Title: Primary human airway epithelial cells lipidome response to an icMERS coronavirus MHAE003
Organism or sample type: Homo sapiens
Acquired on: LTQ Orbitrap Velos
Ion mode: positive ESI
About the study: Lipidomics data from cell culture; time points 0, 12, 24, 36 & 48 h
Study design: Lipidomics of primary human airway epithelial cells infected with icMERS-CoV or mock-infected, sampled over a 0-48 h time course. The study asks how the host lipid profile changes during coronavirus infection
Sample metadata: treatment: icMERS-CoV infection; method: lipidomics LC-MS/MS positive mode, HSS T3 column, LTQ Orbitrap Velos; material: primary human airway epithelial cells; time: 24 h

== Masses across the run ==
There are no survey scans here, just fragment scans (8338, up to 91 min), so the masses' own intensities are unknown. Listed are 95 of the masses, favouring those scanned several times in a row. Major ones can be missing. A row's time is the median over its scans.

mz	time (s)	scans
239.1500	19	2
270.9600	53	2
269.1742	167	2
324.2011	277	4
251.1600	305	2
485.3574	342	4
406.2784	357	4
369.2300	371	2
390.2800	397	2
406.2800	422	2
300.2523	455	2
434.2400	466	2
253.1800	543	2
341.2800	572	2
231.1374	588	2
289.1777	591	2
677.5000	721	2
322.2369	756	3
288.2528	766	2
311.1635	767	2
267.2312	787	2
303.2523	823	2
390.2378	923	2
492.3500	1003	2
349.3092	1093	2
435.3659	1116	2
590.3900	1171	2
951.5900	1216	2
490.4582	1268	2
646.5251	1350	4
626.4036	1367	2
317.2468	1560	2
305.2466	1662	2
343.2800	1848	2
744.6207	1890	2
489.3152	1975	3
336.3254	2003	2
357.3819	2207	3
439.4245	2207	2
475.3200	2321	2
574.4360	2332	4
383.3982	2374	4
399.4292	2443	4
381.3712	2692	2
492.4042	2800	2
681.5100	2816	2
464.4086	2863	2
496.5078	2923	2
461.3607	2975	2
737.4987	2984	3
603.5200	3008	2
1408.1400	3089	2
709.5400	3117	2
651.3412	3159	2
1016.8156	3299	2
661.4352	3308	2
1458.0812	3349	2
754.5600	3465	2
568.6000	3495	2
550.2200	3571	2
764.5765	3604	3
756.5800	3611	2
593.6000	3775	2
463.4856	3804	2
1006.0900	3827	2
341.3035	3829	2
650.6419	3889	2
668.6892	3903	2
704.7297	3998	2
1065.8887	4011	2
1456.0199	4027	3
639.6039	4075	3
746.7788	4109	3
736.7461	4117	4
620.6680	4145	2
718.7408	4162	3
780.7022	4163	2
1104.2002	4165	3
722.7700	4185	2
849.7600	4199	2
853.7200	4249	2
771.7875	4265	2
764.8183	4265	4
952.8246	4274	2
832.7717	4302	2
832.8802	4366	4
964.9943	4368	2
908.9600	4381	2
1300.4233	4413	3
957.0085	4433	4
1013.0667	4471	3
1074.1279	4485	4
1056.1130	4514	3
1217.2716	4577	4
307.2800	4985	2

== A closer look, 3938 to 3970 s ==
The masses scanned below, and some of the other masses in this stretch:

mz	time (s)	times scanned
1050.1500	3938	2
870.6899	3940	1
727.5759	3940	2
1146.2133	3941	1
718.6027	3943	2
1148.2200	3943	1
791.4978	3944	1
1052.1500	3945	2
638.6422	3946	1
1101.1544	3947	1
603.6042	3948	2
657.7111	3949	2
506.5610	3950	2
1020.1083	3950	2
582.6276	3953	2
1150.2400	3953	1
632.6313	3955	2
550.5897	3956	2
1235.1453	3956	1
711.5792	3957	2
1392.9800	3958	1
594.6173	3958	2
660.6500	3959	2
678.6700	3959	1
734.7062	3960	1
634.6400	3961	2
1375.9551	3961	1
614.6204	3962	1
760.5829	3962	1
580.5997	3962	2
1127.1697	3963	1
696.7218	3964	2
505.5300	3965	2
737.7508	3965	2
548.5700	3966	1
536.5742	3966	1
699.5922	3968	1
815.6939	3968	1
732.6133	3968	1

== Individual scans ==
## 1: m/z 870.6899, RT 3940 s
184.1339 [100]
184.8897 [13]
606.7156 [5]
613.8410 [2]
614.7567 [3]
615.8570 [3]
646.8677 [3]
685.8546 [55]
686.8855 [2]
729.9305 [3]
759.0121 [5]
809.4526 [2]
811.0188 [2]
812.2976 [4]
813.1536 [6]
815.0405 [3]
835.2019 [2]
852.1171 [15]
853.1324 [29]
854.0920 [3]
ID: Best ion formula, uncertain: C50H97NO8P+. A better scan would help confirm this.

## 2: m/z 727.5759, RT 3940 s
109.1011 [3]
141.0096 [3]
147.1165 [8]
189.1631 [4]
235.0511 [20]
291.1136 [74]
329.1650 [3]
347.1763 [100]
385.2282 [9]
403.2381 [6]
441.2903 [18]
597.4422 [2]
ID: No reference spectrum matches. Ranked ion formulas (unconfirmed): C46H80O4P+, score 0.13. By mass alone: 147.1165 C11H15+.

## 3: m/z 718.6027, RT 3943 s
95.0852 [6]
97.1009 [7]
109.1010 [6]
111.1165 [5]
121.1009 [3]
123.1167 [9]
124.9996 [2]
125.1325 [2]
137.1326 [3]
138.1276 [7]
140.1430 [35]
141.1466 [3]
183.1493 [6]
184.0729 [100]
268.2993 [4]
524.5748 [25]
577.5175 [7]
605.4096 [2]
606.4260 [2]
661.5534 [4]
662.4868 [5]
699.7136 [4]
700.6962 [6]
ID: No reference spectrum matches. Formula: undetermined. By mass alone: 140.1430 C9H18N+, 138.1276 C9H16N+, 123.1167 C9H15+, 97.1009 C7H13+, 95.0852 C7H11+.

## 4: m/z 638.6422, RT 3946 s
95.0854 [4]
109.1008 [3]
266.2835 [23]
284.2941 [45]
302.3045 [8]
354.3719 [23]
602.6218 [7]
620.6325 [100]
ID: Likely the lipid Cer 41:0;O2 (C41H83NO3, [M+H]+).

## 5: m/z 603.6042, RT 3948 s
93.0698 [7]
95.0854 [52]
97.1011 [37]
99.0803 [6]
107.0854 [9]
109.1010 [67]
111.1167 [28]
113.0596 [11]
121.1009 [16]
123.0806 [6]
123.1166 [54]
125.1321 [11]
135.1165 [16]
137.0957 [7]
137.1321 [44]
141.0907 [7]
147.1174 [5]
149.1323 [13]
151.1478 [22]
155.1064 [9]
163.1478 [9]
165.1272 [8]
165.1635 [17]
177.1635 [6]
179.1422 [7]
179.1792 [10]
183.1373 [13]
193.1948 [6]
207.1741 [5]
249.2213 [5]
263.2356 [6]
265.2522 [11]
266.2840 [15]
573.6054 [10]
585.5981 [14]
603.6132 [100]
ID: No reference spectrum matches. Ranked ion formulas (unconfirmed): C41H79O2+, score 0.63. By mass alone: 137.1321 C10H17+, 123.1166 C9H15+, 109.1010 C8H13+, 97.1011 C7H13+, 95.0854 C7H11+.

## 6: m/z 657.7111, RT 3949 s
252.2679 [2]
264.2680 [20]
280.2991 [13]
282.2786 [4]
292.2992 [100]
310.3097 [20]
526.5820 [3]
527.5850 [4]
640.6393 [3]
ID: Likely inorganic or metal-containing ion. A better scan would help confirm this.

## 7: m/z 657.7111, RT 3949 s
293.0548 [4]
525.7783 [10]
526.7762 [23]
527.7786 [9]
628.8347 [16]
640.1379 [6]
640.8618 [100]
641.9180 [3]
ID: Likely inorganic or metal-containing ion. A better scan would help confirm this.

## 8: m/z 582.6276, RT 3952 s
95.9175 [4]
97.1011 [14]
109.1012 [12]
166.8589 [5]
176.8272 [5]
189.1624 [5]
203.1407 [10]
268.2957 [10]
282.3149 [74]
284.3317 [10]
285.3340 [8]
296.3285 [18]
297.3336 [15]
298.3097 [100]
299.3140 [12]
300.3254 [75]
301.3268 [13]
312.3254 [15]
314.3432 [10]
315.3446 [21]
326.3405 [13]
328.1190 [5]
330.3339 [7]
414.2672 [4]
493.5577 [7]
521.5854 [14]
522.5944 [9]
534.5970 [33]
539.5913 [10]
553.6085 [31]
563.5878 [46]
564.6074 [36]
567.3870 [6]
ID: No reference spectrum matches. Formula: undetermined. By mass alone: 109.1012 C8H13+, 97.1011 C7H13+.

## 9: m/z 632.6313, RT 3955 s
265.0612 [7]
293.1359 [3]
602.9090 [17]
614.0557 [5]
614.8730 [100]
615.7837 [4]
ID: Composition C42H82NO2+; not identified further. A better scan would help confirm this. Some main peaks are unassigned, so the spectrum may be mixed.

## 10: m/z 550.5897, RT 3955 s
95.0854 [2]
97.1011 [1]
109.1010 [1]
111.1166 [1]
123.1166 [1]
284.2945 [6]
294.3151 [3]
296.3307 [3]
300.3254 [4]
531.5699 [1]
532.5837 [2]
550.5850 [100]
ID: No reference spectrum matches. Ranked ion formulas (unconfirmed): C37H76NO+, score 0.89. Top candidate: [M+H]+ of C37H75NO. By mass alone: 123.1166 C9H15+, 111.1166 C8H15+, 109.1010 C8H13+, 97.1011 C7H13+, 95.0854 C7H11+.

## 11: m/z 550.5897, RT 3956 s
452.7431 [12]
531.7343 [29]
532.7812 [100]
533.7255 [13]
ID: Best ion formula, uncertain: C37H76NO+.

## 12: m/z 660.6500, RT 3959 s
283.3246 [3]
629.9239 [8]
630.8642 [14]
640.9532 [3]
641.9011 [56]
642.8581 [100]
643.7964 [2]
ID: Likely inorganic or metal-containing ion.

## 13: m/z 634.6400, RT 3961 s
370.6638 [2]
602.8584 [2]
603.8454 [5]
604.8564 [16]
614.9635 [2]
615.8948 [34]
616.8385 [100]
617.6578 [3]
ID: Best ion formula, uncertain: C42H82NO2+. The selected precursor is its M+2 isotope peak.

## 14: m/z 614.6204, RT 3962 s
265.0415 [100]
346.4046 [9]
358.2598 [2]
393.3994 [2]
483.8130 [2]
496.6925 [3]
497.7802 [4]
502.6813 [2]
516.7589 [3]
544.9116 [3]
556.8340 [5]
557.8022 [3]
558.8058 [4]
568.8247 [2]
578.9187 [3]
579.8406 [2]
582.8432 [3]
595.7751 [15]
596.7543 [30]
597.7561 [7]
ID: Best ion formula, uncertain: C42H80NO+. This ion alone may not settle the call.

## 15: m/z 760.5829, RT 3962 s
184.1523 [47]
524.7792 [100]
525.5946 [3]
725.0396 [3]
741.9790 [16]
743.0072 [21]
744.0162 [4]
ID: Best ion formula, uncertain: C42H83NO8P+. Some main peaks are unassigned, so the spectrum may be mixed.

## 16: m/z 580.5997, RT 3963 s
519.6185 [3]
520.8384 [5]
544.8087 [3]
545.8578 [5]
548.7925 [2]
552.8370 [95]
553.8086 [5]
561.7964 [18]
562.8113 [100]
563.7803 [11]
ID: Composition C38H78NO2+; not identified further. A better scan would help confirm this.

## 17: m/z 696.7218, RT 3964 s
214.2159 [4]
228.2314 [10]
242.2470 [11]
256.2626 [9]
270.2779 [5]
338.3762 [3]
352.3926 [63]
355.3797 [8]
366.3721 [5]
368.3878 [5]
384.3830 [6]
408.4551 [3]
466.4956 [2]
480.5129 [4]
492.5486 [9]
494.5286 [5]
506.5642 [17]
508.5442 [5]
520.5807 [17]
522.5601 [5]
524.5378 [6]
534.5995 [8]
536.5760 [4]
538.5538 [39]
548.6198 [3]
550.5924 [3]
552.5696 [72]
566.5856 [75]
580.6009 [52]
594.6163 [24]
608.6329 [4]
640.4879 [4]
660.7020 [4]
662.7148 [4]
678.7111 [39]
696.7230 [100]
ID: Likely inorganic or metal-containing ion.

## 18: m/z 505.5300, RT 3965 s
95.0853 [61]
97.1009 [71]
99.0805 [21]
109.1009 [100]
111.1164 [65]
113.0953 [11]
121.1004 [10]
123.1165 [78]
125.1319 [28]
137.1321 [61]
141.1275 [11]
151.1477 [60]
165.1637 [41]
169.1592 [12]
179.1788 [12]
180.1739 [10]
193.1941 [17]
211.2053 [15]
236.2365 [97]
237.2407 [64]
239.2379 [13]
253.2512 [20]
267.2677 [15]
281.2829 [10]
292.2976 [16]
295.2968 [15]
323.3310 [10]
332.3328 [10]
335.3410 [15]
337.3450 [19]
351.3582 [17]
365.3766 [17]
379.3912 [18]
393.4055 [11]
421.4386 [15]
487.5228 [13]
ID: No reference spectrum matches. Formula: undetermined. By mass alone: 123.1165 C9H15+, 111.1164 C8H15+, 109.1009 C8H13+, 97.1009 C7H13+, 95.0853 C7H11+.

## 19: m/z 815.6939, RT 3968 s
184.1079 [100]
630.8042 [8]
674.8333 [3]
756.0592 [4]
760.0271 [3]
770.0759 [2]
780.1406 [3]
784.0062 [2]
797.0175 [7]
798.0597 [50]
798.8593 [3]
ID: Best ion formula, uncertain: C47H96N2O6P+. A better scan would help confirm this.

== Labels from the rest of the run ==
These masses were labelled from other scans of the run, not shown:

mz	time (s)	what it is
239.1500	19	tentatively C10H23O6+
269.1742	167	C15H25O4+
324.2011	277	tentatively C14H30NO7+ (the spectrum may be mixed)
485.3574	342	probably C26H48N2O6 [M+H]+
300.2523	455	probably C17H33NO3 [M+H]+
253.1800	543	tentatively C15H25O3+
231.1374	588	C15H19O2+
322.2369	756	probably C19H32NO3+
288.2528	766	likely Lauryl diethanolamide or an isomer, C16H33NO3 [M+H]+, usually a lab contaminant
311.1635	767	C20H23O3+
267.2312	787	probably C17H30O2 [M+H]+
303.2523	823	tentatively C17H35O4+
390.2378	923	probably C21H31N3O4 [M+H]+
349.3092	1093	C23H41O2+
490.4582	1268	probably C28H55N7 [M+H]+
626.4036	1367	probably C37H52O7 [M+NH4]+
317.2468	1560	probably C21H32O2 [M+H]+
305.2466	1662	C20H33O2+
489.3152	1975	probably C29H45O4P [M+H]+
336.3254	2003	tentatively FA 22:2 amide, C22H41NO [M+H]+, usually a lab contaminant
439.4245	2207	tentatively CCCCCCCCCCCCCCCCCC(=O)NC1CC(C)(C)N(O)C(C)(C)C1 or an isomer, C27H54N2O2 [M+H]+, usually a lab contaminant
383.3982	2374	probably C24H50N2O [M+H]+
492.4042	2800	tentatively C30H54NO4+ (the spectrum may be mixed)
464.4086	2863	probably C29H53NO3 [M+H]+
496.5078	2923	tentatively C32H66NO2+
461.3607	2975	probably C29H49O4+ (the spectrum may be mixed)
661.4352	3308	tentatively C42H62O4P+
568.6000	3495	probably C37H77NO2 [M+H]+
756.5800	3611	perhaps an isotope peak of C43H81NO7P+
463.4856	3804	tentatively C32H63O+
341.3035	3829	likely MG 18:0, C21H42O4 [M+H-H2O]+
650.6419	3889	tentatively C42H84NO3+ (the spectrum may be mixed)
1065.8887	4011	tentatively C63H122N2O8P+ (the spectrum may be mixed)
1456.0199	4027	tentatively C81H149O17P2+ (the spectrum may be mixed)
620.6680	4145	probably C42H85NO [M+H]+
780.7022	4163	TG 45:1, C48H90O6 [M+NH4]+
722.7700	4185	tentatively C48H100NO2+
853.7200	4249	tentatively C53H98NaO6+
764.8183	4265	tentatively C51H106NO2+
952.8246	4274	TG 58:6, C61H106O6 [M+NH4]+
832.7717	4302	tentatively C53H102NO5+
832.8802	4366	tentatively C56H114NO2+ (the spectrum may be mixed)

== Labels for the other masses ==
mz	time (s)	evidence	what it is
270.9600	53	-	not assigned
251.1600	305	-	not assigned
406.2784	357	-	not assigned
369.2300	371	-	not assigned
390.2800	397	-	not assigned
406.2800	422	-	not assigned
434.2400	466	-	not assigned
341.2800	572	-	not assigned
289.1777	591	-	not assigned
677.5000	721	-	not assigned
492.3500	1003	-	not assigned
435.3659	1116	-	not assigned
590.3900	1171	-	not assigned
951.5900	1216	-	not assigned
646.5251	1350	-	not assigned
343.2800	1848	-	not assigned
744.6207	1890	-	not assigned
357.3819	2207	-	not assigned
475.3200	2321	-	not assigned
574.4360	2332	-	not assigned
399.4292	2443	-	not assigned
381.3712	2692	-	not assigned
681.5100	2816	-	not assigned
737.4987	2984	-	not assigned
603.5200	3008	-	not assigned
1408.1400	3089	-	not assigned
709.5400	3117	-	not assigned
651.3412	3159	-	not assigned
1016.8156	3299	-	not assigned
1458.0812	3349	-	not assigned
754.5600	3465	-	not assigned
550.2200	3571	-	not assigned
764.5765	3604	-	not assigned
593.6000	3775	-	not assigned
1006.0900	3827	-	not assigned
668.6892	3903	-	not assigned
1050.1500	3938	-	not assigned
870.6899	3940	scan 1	tentatively C50H97NO8P+
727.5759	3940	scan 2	not assigned
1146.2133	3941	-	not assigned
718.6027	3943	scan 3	not assigned
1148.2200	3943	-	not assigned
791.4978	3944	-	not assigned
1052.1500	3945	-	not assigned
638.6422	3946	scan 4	likely Cer 41:0;O2, C41H83NO3 [M+H]+
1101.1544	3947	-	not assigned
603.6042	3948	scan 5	not assigned
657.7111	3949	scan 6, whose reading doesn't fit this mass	not assigned
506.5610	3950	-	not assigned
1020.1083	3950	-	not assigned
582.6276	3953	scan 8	not assigned
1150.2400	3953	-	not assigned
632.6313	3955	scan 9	probably C42H82NO2+ (the spectrum may be mixed)
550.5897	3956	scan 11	tentatively C37H76NO+
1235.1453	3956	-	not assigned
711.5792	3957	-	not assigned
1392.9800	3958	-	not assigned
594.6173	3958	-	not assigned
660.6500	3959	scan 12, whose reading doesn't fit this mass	not assigned
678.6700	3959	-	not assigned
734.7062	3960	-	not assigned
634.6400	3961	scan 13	perhaps an isotope peak of C42H82NO2+
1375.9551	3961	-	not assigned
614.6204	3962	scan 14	tentatively C42H80NO+
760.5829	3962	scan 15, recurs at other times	tentatively C42H83NO8P+ (the spectrum may be mixed) (perhaps background, or a peak's tail)
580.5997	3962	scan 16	probably C38H78NO2+
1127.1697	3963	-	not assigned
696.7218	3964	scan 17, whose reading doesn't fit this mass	not assigned
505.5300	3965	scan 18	not assigned
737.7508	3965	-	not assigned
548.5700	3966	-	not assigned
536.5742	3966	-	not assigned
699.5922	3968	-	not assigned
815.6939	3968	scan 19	tentatively C47H96N2O6P+
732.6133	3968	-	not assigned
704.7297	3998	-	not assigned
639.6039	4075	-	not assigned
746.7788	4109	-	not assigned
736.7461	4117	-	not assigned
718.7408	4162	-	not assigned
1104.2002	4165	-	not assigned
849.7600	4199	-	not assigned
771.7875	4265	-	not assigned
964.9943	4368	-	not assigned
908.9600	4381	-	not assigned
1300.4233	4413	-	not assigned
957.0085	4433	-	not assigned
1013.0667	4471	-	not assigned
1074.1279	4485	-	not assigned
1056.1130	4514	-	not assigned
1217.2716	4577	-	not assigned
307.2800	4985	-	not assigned